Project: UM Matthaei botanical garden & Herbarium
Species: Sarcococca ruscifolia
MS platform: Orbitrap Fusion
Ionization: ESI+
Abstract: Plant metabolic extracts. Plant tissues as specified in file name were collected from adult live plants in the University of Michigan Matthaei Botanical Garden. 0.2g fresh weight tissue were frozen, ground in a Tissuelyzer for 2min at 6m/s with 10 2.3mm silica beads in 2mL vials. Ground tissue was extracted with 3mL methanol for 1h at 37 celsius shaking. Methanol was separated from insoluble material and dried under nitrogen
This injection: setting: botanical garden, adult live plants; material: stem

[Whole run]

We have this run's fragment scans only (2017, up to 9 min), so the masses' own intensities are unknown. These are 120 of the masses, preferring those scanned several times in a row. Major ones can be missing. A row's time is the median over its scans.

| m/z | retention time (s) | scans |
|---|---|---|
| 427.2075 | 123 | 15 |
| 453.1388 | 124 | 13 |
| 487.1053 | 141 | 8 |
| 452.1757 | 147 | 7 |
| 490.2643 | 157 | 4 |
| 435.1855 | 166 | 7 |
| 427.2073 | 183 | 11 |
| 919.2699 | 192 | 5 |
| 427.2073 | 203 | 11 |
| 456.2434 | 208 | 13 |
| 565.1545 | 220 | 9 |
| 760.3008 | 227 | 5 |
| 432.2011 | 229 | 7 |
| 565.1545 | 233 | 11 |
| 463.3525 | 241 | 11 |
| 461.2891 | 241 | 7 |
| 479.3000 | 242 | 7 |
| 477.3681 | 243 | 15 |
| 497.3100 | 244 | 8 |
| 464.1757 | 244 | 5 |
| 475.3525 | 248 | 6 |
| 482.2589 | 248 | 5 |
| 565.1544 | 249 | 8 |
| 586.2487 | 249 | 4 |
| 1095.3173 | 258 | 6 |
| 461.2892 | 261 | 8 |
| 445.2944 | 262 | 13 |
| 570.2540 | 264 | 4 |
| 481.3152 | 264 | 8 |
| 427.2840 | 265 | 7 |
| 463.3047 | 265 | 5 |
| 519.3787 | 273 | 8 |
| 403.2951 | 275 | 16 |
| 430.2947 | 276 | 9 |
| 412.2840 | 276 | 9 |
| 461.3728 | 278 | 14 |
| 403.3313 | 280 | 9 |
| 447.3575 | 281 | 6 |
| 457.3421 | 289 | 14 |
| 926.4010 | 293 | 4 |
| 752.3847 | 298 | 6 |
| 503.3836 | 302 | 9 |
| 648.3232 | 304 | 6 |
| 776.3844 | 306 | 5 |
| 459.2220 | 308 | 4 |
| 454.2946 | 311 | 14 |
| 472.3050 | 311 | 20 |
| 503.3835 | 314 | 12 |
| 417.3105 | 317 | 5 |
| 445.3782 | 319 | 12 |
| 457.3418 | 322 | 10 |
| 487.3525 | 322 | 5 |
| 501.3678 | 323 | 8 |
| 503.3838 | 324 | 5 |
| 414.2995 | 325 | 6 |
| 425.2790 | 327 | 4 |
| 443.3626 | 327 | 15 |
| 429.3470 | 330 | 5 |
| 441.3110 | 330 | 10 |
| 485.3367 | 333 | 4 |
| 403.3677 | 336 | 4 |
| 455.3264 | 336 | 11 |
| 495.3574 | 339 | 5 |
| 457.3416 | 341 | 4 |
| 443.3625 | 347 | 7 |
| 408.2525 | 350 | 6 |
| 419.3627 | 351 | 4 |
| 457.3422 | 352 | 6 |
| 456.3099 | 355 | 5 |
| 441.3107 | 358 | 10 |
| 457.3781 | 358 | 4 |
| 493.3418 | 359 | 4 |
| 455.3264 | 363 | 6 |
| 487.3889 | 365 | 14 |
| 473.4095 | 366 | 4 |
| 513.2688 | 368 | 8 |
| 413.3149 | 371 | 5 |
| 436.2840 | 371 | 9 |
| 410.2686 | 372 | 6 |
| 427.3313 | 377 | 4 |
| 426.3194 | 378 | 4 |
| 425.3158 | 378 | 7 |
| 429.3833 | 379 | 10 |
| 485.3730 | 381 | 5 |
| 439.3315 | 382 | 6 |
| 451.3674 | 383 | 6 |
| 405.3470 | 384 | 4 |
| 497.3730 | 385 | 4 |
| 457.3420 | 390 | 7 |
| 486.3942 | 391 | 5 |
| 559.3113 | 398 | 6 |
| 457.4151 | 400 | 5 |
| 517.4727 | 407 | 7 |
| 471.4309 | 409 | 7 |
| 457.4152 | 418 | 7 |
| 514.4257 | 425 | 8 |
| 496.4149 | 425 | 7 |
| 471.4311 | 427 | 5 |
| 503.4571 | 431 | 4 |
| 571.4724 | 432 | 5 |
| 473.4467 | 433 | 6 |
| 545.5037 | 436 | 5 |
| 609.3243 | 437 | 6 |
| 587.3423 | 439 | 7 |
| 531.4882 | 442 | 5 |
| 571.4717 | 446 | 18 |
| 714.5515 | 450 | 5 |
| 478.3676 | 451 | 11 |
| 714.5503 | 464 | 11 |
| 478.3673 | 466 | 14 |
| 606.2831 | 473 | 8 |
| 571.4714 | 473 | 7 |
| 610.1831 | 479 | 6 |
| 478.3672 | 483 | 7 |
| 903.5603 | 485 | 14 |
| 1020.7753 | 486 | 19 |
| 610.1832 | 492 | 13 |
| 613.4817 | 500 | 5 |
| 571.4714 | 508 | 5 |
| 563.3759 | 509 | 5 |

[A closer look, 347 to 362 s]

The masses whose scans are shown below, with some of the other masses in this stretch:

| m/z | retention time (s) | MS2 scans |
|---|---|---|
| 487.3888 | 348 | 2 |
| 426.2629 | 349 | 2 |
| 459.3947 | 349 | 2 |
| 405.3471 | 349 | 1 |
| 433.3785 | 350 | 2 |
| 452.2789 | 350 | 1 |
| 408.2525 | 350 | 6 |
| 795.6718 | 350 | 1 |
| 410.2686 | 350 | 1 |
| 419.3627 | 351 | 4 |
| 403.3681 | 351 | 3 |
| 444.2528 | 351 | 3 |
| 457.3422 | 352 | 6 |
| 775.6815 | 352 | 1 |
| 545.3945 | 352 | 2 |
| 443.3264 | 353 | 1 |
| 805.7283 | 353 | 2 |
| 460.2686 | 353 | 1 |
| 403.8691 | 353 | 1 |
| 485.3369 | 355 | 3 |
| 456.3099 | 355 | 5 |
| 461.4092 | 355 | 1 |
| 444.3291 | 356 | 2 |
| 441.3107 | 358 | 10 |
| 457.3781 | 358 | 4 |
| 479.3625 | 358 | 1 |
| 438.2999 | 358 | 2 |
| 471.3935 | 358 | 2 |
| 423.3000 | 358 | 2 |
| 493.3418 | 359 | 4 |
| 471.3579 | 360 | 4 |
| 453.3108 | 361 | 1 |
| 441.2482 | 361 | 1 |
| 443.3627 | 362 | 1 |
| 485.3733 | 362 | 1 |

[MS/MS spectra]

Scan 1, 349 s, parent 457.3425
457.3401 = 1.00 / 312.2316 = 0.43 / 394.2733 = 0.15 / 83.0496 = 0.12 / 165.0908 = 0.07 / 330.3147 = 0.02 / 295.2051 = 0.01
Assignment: Fragment formulas: 394.2733 C26H36NO2+, 312.2316 C21H30NO+, 83.0496 C5H7O+. Likely formula C28H44N2O3 ([M+H]+, ion C28H45N2O3+). Confidence 0.91. Class: Steroids and steroid derivatives.
Ranked candidates for C28H44N2O3 [M+H]+: 16% CC(C)=CC(=O)NC1=CCC2(C)C(CC(O)C3C2CCC2(C)C3CCC2C(C)N(C)C)C1=O; 84% none of these

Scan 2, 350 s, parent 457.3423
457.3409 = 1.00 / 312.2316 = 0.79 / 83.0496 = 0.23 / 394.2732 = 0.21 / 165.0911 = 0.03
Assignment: Likely formula C28H44N2O3 ([M+H]+, ion C28H45N2O3+). Confidence 0.92. Class: Steroids and steroid derivatives.
Ranked candidates for C28H44N2O3 [M+H]+: 29% CC(C)=CC(=O)NC1=CCC2(C)C(CC(O)C3C2CCC2(C)C3CCC2C(C)N(C)C)C1=O; 10% CC(C)=CC(=O)NC1=CCC2(C)C(CCC3C2CCC2(C)C3CC(O)C2C(C)N(C)C)C1=O; 61% none of these

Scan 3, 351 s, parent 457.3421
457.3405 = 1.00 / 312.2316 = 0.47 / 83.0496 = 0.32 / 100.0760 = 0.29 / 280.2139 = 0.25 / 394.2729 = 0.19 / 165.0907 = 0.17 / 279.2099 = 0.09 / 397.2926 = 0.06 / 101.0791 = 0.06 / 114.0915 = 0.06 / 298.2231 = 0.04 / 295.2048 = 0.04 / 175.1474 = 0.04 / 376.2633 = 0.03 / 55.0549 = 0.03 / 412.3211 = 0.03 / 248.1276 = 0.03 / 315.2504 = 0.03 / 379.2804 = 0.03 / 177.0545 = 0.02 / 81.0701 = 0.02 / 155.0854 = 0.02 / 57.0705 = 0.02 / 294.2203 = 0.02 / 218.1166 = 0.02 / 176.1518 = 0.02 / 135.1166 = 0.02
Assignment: Tentative composition C28H45N2O3+. Confidence 0.80. Class: Steroids and steroid derivatives.

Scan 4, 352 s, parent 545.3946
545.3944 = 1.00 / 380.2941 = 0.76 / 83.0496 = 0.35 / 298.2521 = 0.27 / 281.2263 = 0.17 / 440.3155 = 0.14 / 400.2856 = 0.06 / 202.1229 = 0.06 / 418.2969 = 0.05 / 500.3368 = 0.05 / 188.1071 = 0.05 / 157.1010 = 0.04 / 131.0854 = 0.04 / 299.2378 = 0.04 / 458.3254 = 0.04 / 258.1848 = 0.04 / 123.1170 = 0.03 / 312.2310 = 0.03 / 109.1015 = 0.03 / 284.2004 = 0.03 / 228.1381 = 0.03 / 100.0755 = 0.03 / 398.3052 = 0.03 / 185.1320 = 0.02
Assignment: Peaks explained: 380.2941 C26H38NO+, 298.2521 C21H32N+, 83.0496 C5H7O+. Likely formula C32H52N2O5 ([M+H]+, ion C32H53N2O5+). Confidence 0.93. Class: Steroids and steroid derivatives.

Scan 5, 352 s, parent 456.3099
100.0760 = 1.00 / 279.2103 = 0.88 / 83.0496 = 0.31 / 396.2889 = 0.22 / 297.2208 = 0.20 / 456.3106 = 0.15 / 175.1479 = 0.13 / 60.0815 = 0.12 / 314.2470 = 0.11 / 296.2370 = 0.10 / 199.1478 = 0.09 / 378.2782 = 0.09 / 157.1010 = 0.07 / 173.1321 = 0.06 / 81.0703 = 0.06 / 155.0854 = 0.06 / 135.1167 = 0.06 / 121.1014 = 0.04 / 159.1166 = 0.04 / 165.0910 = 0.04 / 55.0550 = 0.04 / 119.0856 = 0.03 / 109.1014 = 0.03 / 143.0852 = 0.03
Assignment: The ion is C28H42NO4+. Confidence 1.00. Class: Steroids and steroid derivatives.

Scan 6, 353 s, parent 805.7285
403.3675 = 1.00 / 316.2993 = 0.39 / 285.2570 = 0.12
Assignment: Likely formula C26H46N2O ([2M+H]+, ion C52H93N4O2+). Confidence 0.86. Class: Steroids and steroid derivatives. Another ion of the same compound would help confirm this.

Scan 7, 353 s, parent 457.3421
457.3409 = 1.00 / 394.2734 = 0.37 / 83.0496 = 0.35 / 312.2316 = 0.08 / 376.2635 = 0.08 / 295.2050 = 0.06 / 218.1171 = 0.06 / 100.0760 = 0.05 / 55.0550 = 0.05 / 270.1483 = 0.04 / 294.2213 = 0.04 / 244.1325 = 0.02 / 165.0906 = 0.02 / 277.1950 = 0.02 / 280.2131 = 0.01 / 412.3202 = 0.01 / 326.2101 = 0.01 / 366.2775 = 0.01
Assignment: Assigned product ions: 394.2734 C26H36NO2+, 83.0496 C5H7O+. Likely formula C28H44N2O3 ([M+H]+, ion C28H45N2O3+). Confidence 0.90. Class: Steroids and steroid derivatives.
Ranked candidates for C28H44N2O3 [M+H]+: 16% CC(C)=CC(=O)NC1=CCC2(C)C(CC(O)C3C2CCC2(C)C3CCC2C(C)N(C)C)C1=O; 84% none of these

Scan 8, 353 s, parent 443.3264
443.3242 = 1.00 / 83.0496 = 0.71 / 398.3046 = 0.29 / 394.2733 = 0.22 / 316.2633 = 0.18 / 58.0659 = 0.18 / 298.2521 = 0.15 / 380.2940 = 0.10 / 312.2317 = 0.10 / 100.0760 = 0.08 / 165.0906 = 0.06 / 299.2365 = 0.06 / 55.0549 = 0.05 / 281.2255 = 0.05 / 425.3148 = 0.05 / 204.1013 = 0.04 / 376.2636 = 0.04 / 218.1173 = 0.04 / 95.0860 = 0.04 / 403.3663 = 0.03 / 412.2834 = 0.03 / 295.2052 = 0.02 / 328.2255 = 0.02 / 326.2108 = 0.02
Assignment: Assigned product ions: 398.3046 C26H40NO2+, 83.0496 C5H7O+. Likely formula C27H42N2O3 ([M+H]+, ion C27H43N2O3+). Confidence 0.91. Class: Steroids and steroid derivatives.

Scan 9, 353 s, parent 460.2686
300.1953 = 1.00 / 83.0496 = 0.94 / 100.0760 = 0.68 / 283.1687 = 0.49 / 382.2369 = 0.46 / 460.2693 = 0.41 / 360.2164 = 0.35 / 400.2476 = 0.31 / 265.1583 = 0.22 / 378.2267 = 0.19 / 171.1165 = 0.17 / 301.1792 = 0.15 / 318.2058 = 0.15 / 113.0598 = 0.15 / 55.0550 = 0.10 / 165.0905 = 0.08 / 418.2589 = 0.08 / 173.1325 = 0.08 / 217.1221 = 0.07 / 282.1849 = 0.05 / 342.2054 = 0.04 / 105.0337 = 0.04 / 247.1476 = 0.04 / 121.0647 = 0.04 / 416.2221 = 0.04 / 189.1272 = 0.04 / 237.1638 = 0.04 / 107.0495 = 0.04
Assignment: The ion is C26H38NO6+. Confidence 0.99.

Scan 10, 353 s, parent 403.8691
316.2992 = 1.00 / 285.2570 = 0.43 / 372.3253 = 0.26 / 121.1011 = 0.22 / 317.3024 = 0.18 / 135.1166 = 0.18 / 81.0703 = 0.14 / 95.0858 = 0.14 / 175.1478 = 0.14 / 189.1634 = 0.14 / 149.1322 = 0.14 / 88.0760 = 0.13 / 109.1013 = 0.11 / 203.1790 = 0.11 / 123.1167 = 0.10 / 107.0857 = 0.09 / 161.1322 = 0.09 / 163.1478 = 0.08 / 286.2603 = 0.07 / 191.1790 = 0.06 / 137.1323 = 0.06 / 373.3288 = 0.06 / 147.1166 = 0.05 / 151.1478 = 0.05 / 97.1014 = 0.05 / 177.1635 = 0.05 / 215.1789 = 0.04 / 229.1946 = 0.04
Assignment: By mass alone: 149.1322 C11H17+, 135.1166 C10H15+, 121.1011 C9H13+, 95.0858 C7H11+, 81.0703 C6H9+. No formula scored well. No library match.

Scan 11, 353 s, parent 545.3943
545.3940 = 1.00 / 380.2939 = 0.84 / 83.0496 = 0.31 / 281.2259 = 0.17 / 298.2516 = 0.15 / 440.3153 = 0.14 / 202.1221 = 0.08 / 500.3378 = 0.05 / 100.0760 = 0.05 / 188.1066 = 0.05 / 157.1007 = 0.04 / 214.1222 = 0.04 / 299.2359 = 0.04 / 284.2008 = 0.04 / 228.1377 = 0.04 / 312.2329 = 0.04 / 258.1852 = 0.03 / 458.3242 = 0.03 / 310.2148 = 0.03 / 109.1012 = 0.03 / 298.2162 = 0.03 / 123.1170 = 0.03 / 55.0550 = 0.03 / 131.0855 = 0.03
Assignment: Assigned product ions: 380.2939 C26H38NO+, 83.0496 C5H7O+. Likely formula C32H52N2O5 ([M+H]+, ion C32H53N2O5+). Confidence 0.93. Class: Steroids and steroid derivatives.

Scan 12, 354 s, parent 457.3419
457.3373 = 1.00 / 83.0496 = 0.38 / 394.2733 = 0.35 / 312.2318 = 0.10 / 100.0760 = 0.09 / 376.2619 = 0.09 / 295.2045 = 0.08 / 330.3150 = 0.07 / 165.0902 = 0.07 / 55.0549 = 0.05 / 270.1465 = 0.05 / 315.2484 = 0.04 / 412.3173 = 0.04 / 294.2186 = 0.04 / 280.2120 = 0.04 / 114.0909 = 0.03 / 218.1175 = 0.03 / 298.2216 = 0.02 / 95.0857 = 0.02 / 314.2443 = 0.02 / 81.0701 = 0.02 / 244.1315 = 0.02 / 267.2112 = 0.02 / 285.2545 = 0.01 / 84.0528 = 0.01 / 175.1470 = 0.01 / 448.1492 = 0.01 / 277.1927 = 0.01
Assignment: By mass alone: 114.0909 C6H12NO+, 100.0760 C5H10NO+. No formula scored well. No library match.

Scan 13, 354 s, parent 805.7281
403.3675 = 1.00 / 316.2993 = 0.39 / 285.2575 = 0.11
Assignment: Likely formula C26H46N2O ([2M+H]+, ion C52H93N4O2+). Confidence 0.85. Class: Steroids and steroid derivatives. Another ion of the same compound would help confirm this.

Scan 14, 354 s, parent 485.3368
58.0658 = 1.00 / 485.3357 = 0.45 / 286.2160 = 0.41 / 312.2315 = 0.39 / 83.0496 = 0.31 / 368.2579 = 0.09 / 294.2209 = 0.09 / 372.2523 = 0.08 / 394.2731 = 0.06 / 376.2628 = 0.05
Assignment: Likely formula C29H44N2O4 ([M+H]+, ion C29H45N2O4+). Confidence 0.94. Class: Steroids and steroid derivatives.

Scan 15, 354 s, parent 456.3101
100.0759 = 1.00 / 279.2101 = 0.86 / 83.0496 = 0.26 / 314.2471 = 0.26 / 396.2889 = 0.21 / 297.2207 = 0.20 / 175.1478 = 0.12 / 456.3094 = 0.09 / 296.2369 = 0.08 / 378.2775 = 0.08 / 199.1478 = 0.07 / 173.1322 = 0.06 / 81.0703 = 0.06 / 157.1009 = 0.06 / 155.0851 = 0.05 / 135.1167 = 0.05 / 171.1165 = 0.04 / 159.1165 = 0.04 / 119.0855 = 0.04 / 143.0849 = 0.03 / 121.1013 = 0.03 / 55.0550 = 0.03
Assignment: Fragment formulas: 396.2889 C26H38NO2+, 314.2471 C21H32NO+, 297.2207 C21H29O+, 279.2101 C21H27+, 100.0759 C5H10NO+, 83.0496 C5H7O+. The ion is C28H42NO4+. Confidence 1.00. Class: Steroids and steroid derivatives.

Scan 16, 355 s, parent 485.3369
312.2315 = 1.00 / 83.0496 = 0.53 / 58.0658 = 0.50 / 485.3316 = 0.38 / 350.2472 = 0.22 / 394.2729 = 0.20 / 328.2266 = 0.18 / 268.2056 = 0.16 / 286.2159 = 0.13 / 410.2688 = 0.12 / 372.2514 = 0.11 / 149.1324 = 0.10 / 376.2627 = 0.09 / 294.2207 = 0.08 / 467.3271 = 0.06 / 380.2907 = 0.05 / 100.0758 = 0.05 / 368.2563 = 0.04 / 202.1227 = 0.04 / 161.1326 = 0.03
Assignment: Assigned product ions: 312.2315 C21H30NO+, 83.0496 C5H7O+, 58.0658 C3H8N+. Likely formula C29H44N2O4 ([M+H]+, ion C29H45N2O4+). Confidence 0.93. Class: Steroids and steroid derivatives.

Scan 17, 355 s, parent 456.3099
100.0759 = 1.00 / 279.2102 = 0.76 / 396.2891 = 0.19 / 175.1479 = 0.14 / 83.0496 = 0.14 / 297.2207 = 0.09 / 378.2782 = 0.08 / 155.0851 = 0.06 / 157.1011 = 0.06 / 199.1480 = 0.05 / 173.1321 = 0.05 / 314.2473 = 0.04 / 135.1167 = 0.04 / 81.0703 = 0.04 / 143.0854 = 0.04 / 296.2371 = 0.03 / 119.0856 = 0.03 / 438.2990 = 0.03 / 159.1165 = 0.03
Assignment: The ion is C28H42NO4+. Confidence 1.00. Class: Steroids and steroid derivatives.

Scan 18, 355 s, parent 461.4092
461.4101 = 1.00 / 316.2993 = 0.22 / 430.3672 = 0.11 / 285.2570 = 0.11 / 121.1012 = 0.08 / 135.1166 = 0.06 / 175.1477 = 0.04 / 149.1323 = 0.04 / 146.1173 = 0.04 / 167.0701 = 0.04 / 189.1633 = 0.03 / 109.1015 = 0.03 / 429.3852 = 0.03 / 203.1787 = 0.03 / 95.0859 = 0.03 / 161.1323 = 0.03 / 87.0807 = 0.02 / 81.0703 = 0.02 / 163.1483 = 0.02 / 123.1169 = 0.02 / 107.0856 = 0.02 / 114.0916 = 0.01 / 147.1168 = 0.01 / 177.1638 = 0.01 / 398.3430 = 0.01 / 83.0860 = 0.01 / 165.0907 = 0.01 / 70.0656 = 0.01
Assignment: Losses from the precursor: CH5N to 430.3672. By mass alone: 149.1323 C11H17+, 146.1173 C7H16NO2+, 135.1166 C10H15+, 121.1012 C9H13+. Tentative formulas, best first: C29H53N2O2+, score 0.70. Top candidate: [M+H]+ of C29H52N2O2. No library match.

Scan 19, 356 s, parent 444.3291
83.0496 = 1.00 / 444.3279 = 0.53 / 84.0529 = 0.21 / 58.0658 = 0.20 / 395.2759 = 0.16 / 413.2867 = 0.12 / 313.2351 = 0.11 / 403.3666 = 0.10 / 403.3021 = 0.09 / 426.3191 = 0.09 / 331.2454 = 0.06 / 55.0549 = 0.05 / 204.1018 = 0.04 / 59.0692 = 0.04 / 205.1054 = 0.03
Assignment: Losses from the precursor: CH5N to 413.2867. Likely formula C27H42N2O3 ([M+H]+, ion C27H43N2O3+). Confidence 0.82. Class: Steroids and steroid derivatives. The selected precursor is its M+1 isotope peak.

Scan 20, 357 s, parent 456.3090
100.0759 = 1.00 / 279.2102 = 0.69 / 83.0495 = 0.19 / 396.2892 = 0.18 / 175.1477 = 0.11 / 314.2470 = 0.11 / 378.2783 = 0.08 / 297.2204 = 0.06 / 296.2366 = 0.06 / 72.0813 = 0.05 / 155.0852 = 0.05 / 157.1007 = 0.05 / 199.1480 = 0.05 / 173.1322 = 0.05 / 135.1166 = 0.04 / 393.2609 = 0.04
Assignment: Fragment formulas: 279.2102 C21H27+, 100.0759 C5H10NO+. The ion is C28H42NO4+. Confidence 1.00. Class: Steroids and steroid derivatives.

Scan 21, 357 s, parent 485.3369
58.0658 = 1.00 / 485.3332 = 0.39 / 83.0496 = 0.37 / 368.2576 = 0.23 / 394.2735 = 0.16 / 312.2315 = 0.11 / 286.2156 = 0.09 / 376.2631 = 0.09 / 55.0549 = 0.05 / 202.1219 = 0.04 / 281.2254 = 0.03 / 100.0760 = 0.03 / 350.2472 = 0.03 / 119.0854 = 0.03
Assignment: Peaks explained: 368.2576 C24H34NO2+, 83.0496 C5H7O+, 58.0658 C3H8N+. Likely formula C29H44N2O4 ([M+H]+, ion C29H45N2O4+). Confidence 0.93. Class: Steroids and steroid derivatives.

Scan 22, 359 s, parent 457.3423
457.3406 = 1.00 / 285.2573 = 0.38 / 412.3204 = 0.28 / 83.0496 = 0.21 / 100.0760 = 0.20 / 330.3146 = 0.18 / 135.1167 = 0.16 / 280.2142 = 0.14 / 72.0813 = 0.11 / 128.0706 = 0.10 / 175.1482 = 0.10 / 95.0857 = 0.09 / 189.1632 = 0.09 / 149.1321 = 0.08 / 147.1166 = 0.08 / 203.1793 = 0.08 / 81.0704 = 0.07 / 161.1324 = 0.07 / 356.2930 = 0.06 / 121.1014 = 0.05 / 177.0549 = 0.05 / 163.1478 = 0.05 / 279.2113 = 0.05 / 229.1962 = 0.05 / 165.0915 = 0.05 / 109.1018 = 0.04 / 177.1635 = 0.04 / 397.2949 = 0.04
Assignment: Losses from the precursor: CH3NO to 412.3204. Likely formula C28H44N2O3 ([M+H]+, ion C28H45N2O3+). Confidence 0.86. Class: Steroids and steroid derivatives. A better scan would help confirm this.
Ranked candidates for C28H44N2O3 [M+H]+: 13% CC(C)=CC(=O)NC1=CCC2(C)C(CC(O)C3C2CCC2(C)C3CCC2C(C)N(C)C)C1=O; 87% none of these

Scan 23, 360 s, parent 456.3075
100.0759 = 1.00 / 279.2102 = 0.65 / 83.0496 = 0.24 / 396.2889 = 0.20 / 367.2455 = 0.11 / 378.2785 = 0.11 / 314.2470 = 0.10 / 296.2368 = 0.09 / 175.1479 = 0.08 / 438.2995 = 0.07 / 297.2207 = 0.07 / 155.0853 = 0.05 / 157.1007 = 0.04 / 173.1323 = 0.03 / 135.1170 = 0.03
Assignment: By mass alone: 100.0759 C5H10NO+. No formula scored well. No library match.

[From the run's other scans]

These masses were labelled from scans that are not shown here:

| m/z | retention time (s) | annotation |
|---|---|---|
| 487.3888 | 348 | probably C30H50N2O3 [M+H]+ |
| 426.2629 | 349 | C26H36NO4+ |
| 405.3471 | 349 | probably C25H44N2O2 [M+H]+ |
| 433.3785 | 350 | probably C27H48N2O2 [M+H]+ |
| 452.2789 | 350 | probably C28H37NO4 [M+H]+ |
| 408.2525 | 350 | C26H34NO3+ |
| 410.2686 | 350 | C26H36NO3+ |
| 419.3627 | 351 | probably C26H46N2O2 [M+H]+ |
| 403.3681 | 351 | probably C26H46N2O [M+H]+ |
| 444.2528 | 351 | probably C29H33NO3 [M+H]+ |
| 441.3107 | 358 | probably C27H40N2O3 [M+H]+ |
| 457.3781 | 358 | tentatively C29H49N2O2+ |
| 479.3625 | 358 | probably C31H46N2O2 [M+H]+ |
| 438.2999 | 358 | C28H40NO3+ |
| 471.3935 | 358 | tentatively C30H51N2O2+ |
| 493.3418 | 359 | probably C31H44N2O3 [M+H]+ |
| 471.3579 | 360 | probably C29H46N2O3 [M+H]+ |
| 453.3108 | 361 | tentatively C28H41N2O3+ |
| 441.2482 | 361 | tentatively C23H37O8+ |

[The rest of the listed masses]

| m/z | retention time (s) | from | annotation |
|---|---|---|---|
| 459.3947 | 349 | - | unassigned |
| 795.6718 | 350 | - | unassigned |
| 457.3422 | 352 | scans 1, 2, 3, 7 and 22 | probably C28H44N2O3 [M+H]+ |
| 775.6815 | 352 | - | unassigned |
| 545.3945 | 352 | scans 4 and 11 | probably C32H52N2O5 [M+H]+ |
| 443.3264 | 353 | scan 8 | probably C27H42N2O3 [M+H]+ |
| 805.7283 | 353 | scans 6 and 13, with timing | probably [2M+H]+ of the molecule that gives 403.3681 (C26H46N2O) |
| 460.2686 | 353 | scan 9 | C26H38NO6+ |
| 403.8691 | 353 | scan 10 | unassigned |
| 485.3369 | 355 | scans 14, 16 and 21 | probably C29H44N2O4 [M+H]+ |
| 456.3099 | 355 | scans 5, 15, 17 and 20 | C28H42NO4+ |
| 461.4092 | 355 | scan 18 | unassigned |
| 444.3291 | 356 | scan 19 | perhaps an isotope peak of C27H43N2O3+ |
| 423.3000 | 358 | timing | probably [M+H-H2O]+ of the molecule that gives 441.3107 (C27H40N2O3) |
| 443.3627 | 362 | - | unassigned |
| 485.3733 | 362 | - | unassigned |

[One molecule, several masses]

- At 351 s, 2 masses probably come from one molecule, C26H46N2O: 403.3681 [M+H]+ and 805.7283 [2M+H]+.
- At 358 s, 2 masses probably come from one molecule, C27H40N2O3: 441.3107 [M+H]+ and 423.3000 [M+H-H2O]+.